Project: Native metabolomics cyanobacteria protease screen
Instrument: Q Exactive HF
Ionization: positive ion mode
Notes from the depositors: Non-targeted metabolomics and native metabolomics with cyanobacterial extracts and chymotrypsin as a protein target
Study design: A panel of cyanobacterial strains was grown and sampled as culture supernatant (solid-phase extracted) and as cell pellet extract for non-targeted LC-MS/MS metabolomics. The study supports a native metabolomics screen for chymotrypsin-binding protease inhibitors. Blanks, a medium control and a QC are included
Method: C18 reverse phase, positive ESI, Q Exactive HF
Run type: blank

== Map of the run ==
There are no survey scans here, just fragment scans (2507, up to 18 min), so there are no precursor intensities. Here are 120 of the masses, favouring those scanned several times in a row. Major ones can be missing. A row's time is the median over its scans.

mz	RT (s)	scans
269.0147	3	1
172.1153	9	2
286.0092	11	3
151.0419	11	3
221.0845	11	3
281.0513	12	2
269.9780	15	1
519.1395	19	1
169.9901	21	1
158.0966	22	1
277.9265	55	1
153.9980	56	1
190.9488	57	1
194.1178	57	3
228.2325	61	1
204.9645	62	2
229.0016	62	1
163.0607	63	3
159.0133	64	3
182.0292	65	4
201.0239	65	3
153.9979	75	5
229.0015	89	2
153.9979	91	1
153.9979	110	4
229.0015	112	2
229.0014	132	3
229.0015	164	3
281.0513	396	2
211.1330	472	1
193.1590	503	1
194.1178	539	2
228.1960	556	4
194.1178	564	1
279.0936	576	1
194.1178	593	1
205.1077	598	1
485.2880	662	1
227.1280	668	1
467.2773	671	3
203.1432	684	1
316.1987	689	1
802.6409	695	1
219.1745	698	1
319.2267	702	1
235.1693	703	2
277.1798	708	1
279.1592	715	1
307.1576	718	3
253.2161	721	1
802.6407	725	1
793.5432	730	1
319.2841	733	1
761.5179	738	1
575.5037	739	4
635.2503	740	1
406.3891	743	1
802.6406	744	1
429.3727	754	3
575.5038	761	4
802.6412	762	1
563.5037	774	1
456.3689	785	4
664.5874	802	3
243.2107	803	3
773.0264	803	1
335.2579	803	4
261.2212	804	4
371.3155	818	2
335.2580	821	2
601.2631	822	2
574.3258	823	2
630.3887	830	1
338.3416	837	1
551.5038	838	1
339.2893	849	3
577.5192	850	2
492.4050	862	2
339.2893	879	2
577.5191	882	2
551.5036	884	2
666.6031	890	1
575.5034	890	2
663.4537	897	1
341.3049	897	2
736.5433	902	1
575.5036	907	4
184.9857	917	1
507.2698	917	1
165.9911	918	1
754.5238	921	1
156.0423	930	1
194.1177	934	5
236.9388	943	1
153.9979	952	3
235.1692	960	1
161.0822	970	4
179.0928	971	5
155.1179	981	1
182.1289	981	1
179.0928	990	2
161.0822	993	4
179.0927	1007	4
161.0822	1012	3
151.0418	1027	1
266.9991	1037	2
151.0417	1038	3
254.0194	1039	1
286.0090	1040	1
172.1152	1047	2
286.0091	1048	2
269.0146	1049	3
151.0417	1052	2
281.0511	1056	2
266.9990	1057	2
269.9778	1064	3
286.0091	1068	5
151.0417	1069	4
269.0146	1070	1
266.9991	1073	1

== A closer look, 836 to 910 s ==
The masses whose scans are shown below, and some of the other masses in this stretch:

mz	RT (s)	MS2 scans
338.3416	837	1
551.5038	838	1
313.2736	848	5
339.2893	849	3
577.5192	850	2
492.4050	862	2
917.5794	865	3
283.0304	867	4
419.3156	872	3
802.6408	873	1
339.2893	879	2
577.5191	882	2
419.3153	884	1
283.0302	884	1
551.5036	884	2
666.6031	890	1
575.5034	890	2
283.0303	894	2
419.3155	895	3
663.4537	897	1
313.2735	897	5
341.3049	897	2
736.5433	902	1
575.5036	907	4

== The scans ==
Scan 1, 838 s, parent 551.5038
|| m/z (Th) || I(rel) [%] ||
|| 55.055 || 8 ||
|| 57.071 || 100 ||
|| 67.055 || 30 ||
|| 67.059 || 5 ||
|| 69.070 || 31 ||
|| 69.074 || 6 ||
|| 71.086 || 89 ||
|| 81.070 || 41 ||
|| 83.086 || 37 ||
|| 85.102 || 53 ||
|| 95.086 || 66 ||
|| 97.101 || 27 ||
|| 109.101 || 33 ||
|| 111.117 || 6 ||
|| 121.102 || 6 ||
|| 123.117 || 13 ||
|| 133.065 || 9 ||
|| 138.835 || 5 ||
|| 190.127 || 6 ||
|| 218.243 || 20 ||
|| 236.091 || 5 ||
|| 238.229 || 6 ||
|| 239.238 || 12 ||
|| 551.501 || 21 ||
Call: The ion is C35H67O4+. Class: Glycerolipids.
Fragment ions: m/z 551.501 C35H67O4+ precursor | m/z 239.238 C16H31O+ | m/z 133.065 C9H9O+ | m/z 123.117 C9H15+ | m/z 121.102 C9H13+ | m/z 111.117 C8H15+ | m/z 109.101 C8H13+ | m/z 97.101 C7H13+ | m/z 95.086 C7H11+ | m/z 85.102 C6H13+ | m/z 83.086 C6H11+ | m/z 81.070 C6H9+ | m/z 71.086 C5H11+ | m/z 69.070 C5H9+ | m/z 67.055 C5H7+ | m/z 57.071 C4H9+ | m/z 55.055 C4H7+

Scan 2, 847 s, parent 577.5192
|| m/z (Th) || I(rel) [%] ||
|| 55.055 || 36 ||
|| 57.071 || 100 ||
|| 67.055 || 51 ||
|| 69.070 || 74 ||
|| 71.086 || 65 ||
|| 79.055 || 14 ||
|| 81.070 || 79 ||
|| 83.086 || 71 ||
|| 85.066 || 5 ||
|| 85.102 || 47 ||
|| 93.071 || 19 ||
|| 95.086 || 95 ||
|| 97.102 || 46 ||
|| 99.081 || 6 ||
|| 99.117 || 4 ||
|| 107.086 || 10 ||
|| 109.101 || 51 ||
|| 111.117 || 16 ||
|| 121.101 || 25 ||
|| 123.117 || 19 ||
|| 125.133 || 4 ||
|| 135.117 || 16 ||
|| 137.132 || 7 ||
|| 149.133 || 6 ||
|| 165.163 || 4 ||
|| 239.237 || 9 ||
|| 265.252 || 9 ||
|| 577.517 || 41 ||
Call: The ion is C37H69O4+.
Fragment ions: m/z 577.517 C37H69O4+ precursor | m/z 165.163 C12H21+ | m/z 149.133 C11H17+ | m/z 137.132 C10H17+ | m/z 135.117 C10H15+ | m/z 123.117 C9H15+ | m/z 121.101 C9H13+ | m/z 111.117 C8H15+ | m/z 109.101 C8H13+ | m/z 107.086 C8H11+ | m/z 99.117 C7H15+ | m/z 99.081 C6H11O+ | m/z 97.102 C7H13+ | m/z 95.086 C7H11+ | m/z 93.071 C7H9+ | m/z 85.102 C6H13+ | m/z 85.066 C5H9O+ | m/z 83.086 C6H11+ | m/z 81.070 C6H9+ | m/z 79.055 C6H7+ | m/z 71.086 C5H11+ | m/z 69.070 C5H9+ | m/z 67.055 C5H7+ | m/z 57.071 C4H9+ | m/z 55.055 C4H7+

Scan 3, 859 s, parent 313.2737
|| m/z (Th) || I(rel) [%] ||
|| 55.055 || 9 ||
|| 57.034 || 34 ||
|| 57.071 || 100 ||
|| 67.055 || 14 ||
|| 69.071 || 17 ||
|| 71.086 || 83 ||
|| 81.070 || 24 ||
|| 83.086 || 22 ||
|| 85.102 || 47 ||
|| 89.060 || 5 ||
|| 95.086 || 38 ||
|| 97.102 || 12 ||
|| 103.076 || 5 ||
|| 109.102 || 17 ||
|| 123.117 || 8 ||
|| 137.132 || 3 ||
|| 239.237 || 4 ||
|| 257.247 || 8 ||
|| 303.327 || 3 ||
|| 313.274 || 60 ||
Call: Probably MG 16:0, C19H38O4, as [M+H-H2O]+.
Fragment ions: m/z 313.274 C19H37O3+ precursor | m/z 123.117 C9H15+ | m/z 109.102 C8H13+ | m/z 103.076 C5H11O2+ | m/z 97.102 C7H13+ | m/z 95.086 C7H11+ | m/z 85.102 C6H13+ | m/z 83.086 C6H11+ | m/z 81.070 C6H9+ | m/z 71.086 C5H11+ | m/z 69.071 C5H9+ | m/z 67.055 C5H7+ | m/z 57.071 C4H9+ | m/z 57.034 C3H5O+ | m/z 55.055 C4H7+

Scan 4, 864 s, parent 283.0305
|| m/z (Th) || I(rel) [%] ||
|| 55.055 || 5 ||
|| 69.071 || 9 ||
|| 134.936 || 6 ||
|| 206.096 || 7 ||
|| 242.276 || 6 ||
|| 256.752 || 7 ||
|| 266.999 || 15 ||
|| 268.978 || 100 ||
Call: Likely inorganic or metal-containing ion. This scan alone may not settle the call.

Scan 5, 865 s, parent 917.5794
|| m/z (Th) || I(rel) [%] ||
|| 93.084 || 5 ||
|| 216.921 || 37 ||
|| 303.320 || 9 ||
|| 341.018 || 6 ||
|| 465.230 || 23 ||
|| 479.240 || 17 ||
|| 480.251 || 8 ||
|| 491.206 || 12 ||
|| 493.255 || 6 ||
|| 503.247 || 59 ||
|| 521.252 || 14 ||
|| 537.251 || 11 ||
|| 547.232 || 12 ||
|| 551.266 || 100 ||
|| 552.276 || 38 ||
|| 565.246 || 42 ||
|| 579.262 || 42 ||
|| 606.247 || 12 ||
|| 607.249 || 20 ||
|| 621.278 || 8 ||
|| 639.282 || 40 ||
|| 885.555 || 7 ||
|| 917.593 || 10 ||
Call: Ion formula probably C56H77N4O7+.
Chance of each structure for C56H76N4O7 [M+H]+: C=Cc1c(C)c2cc3nc(c4c5nc(cc6[nH]c(cc1[nH]2)c(C)c6CC)C(C)=C5C(=O)OC4(OC)C(=O)OC)C(CCC(=O)OCC=C(C)CCCC(C)CCCC(C)CCCC(C)C)C3C 0.27 | C=Cc1c2[nH]c(c1C)C=C1N=C(C(=C(O)C(=O)OC)C3=NC(=CC4=NC(=C2)C(C)=C4CC)C(C)=C3C(=O)OC)C(CCC(=O)OCC=C(C)CCCC(C)CCCC(C)CCCC(C)C)C1C 0.04 | not listed 0.69
Fragment ions: m/z 885.555 C55H73N4O6+ | m/z 639.282 C36H39N4O7+ | m/z 579.262 C34H35N4O5+ | m/z 565.246 C33H33N4O5+ | m/z 552.276 C35H38NO5+ | m/z 551.266 C33H35N4O4+ | m/z 547.232 C30H33N3O7+• | m/z 537.251 C32H33N4O4+ | m/z 521.252 C29H35N3O6+• | m/z 503.247 C34H33NO3+• | m/z 493.255 C37H33O+ | m/z 491.206 C27H29N3O6+• | m/z 480.251 C27H34N3O5+

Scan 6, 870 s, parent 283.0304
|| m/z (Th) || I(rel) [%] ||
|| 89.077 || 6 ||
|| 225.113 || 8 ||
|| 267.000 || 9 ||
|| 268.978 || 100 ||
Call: Likely inorganic or metal-containing ion. This scan alone may not settle the call.

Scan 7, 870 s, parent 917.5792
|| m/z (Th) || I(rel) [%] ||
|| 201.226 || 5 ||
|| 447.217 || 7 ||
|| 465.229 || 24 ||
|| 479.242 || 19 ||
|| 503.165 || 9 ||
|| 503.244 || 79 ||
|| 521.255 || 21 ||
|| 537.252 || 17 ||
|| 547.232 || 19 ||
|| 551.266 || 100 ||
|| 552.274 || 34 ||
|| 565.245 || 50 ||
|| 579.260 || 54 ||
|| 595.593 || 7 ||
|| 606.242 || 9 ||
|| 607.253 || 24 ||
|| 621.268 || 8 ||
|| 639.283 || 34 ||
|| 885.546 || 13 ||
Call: Ion formula probably C56H77N4O7+.
Chance of each structure for C56H76N4O7 [M+H]+: C=Cc1c(C)c2cc3nc(c4c5nc(cc6[nH]c(cc1[nH]2)c(C)c6CC)C(C)=C5C(=O)OC4(OC)C(=O)OC)C(CCC(=O)OCC=C(C)CCCC(C)CCCC(C)CCCC(C)C)C3C 0.27 | C=Cc1c2[nH]c(c1C)C=C1N=C(C(=C(O)C(=O)OC)C3=NC(=CC4=NC(=C2)C(C)=C4CC)C(C)=C3C(=O)OC)C(CCC(=O)OCC=C(C)CCCC(C)CCCC(C)CCCC(C)C)C1C 0.04 | not listed 0.69
Fragment ions: m/z 639.283 C36H39N4O7+ | m/z 579.260 C34H35N4O5+ | m/z 565.245 C33H33N4O5+ | m/z 552.274 C30H38N3O7+ | m/z 551.266 C33H35N4O4+ | m/z 547.232 C30H33N3O7+• | m/z 537.252 C32H33N4O4+ | m/z 521.255 C31H37O7+ | m/z 503.244 C31H35O6+ | m/z 503.165 C36H23O3+ | m/z 479.242 C27H33N3O5+• | m/z 447.217 C28H31O5+

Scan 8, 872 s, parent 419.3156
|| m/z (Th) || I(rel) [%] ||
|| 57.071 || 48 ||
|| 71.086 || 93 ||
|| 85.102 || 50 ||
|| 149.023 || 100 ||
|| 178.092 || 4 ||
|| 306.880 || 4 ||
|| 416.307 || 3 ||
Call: Candidate ion formulas, none certain: C26H43O4+ 0.81. The first would be C26H42O4 as [M+H]+. If C26H43O4+: fragment formulas: 149.023 C8H5O3+, 85.102 C6H13+, 71.086 C5H11+, 57.071 C4H9+. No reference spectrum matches.

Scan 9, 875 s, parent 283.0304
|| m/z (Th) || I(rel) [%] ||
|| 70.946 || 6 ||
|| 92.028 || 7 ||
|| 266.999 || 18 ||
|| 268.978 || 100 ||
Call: Likely inorganic or metal-containing ion.

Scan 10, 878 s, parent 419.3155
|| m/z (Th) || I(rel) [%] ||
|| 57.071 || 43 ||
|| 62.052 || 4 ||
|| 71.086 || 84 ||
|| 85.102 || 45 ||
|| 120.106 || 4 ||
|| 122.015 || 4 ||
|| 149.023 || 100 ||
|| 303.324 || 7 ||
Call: Low-mass fragments fit 85.102 C6H13+, 71.086 C5H11+, 57.071 C4H9+. No formula scored well. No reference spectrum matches.

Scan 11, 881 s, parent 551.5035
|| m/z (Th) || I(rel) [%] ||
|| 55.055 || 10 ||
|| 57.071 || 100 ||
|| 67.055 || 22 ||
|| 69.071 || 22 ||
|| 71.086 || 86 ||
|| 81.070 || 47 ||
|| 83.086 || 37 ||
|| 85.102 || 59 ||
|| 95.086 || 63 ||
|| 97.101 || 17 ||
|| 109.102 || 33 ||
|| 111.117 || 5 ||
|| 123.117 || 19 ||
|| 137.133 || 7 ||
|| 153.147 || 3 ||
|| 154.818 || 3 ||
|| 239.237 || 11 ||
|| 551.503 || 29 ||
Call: The ion is C35H67O4+.
Fragment ions: m/z 551.503 C35H67O4+ precursor | m/z 239.237 C16H31O+ | m/z 137.133 C10H17+ | m/z 123.117 C9H15+ | m/z 111.117 C8H15+ | m/z 109.102 C8H13+ | m/z 97.101 C7H13+ | m/z 95.086 C7H11+ | m/z 85.102 C6H13+ | m/z 83.086 C6H11+ | m/z 81.070 C6H9+ | m/z 71.086 C5H11+ | m/z 69.071 C5H9+ | m/z 67.055 C5H7+ | m/z 57.071 C4H9+ | m/z 55.055 C4H7+

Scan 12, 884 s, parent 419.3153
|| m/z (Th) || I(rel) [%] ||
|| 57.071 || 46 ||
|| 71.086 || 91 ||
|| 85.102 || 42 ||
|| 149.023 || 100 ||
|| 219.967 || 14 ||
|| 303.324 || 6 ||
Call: Low-mass fragments fit 149.023 C8H5O3+, 85.102 C6H13+, 71.086 C5H11+. Often a marker: 149.023 (phthalate); isomers are possible. No formula scored well. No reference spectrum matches.

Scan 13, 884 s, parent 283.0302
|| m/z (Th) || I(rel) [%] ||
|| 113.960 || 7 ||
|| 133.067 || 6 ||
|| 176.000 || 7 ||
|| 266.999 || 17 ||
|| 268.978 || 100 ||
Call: Likely inorganic or metal-containing ion. This scan alone may not settle the call.

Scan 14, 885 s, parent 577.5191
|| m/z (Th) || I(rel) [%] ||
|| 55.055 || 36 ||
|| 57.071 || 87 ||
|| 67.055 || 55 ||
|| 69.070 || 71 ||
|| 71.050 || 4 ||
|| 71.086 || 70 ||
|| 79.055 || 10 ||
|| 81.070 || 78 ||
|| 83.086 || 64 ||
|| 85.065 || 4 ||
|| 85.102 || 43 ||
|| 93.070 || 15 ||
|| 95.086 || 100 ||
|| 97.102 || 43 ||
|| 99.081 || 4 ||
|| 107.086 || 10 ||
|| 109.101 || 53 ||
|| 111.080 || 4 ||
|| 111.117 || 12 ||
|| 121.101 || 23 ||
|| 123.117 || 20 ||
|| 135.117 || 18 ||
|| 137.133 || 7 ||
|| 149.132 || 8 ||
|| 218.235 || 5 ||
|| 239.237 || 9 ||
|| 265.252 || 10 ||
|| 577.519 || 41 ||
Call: The ion is C37H69O4+.
Fragment ions: m/z 577.519 C37H69O4+ precursor | m/z 239.237 C16H31O+ | m/z 149.132 C11H17+ | m/z 137.133 C10H17+ | m/z 135.117 C10H15+ | m/z 123.117 C9H15+ | m/z 121.101 C9H13+ | m/z 111.117 C8H15+ | m/z 111.080 C7H11O+ | m/z 109.101 C8H13+ | m/z 107.086 C8H11+ | m/z 99.081 C6H11O+ | m/z 97.102 C7H13+ | m/z 95.086 C7H11+ | m/z 93.070 C7H9+ | m/z 85.102 C6H13+ | m/z 85.065 C5H9O+ | m/z 83.086 C6H11+ | m/z 81.070 C6H9+ | m/z 79.055 C6H7+ | m/z 71.086 C5H11+ | m/z 71.050 C4H7O+ | m/z 69.070 C5H9+ | m/z 67.055 C5H7+ | m/z 57.071 C4H9+ | m/z 55.055 C4H7+

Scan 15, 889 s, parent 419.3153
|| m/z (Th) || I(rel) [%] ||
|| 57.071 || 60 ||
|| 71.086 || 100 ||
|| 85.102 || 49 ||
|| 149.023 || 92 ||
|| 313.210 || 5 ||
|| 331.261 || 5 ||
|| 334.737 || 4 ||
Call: Candidate ion formulas, none certain: C26H43O4+ 0.90. The first would be C26H42O4 as [M+H]+. If C26H43O4+: fragment formulas: 149.023 C8H5O3+, 85.102 C6H13+, 71.086 C5H11+, 57.071 C4H9+. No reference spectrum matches.

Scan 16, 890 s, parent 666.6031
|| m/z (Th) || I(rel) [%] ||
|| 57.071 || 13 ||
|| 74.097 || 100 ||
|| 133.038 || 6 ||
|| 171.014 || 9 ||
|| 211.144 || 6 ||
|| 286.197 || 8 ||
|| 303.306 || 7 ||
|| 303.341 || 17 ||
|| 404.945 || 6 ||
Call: Ion formula probably C41H80NO5+.
Fragment ions: m/z 303.306 C22H39+ | m/z 74.097 C4H12N+ | m/z 57.071 C4H9+

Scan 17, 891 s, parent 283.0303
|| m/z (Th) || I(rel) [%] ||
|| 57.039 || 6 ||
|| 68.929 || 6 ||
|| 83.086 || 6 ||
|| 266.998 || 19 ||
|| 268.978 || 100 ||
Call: Likely inorganic or metal-containing ion. This scan alone may not settle the call.

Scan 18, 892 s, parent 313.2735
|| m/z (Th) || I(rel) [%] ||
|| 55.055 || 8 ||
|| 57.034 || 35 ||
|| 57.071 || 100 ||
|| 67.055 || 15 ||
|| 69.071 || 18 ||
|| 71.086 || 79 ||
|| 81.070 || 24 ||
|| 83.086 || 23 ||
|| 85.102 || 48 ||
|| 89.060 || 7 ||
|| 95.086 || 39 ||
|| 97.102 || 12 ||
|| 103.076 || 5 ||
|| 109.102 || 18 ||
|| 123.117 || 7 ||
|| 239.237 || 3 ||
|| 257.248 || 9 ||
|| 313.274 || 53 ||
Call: Probably MG 16:0, C19H38O4, as [M+H-H2O]+.
Fragment ions: m/z 313.274 C19H37O3+ precursor | m/z 257.248 C16H33O2+ | m/z 123.117 C9H15+ | m/z 109.102 C8H13+ | m/z 103.076 C5H11O2+ | m/z 97.102 C7H13+ | m/z 95.086 C7H11+ | m/z 85.102 C6H13+ | m/z 83.086 C6H11+ | m/z 81.070 C6H9+ | m/z 71.086 C5H11+ | m/z 69.071 C5H9+ | m/z 67.055 C5H7+ | m/z 57.071 C4H9+ | m/z 57.034 C3H5O+ | m/z 55.055 C4H7+

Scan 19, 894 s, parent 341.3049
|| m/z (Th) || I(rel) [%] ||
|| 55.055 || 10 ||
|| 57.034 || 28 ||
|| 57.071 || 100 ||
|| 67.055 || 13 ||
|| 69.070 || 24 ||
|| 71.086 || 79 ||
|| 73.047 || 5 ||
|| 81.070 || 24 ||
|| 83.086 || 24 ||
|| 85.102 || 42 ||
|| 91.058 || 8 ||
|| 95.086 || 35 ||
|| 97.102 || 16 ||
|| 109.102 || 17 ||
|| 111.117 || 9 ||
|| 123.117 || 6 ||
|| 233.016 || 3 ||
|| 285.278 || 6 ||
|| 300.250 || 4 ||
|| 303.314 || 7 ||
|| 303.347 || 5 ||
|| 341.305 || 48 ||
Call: The ion is C21H41O3+. Possibly formed in the source.
Fragment ions: m/z 341.305 C21H41O3+ precursor | m/z 123.117 C9H15+ | m/z 111.117 C8H15+ | m/z 109.102 C8H13+ | m/z 97.102 C7H13+ | m/z 95.086 C7H11+ | m/z 85.102 C6H13+ | m/z 83.086 C6H11+ | m/z 81.070 C6H9+ | m/z 71.086 C5H11+ | m/z 69.070 C5H9+ | m/z 67.055 C5H7+ | m/z 57.071 C4H9+ | m/z 57.034 C3H5O+ | m/z 55.055 C4H7+

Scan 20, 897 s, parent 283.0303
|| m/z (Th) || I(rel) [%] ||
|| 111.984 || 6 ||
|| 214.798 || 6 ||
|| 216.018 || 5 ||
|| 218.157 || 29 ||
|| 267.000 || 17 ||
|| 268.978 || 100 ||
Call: Likely inorganic or metal-containing ion. This scan alone may not settle the call.

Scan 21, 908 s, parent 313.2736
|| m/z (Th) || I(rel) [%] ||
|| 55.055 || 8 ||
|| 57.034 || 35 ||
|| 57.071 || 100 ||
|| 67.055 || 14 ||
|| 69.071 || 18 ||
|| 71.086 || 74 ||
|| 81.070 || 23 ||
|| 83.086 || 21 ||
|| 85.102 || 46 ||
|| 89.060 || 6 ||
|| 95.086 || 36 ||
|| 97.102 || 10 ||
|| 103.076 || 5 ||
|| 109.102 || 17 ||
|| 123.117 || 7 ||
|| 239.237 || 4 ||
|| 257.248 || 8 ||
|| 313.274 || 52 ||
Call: Probably MG 16:0, C19H38O4, as [M+H-H2O]+.
Fragment ions: m/z 313.274 C19H37O3+ precursor | m/z 257.248 C16H33O2+ | m/z 123.117 C9H15+ | m/z 109.102 C8H13+ | m/z 103.076 C5H11O2+ | m/z 97.102 C7H13+ | m/z 95.086 C7H11+ | m/z 85.102 C6H13+ | m/z 83.086 C6H11+ | m/z 81.070 C6H9+ | m/z 71.086 C5H11+ | m/z 69.071 C5H9+ | m/z 67.055 C5H7+ | m/z 57.071 C4H9+ | m/z 57.034 C3H5O+ | m/z 55.055 C4H7+

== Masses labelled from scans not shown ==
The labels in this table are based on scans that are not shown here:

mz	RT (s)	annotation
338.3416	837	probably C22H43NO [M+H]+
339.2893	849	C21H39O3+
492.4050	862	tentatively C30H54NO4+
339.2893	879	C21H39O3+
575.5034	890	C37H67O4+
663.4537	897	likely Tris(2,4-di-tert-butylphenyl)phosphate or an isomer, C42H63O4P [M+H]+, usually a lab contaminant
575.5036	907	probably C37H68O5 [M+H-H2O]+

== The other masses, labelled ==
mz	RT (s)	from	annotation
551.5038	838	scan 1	C35H67O4+
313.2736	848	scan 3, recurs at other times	likely MG 16:0, C19H38O4 [M+H-H2O]+ (perhaps background, or a peak's tail)
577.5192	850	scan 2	C37H69O4+
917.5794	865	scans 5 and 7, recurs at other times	tentatively C56H77N4O7+ (perhaps background, or a peak's tail)
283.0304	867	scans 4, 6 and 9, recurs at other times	probably an inorganic or metal-containing ion (perhaps background, or a peak's tail)
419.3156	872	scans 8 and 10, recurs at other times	unknown (perhaps background, or a peak's tail)
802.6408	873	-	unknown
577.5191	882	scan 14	C37H69O4+
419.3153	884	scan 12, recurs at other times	unknown (perhaps background, or a peak's tail)
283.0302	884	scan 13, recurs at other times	probably an inorganic or metal-containing ion (perhaps background, or a peak's tail)
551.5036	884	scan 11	C35H67O4+
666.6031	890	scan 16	tentatively C41H80NO5+
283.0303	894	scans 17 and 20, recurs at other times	probably an inorganic or metal-containing ion (perhaps background, or a peak's tail)
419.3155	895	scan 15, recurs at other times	unknown (perhaps background, or a peak's tail)
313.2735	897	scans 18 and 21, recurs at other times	likely MG 16:0, C19H38O4 [M+H-H2O]+ (perhaps background, or a peak's tail)
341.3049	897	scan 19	C21H41O3+
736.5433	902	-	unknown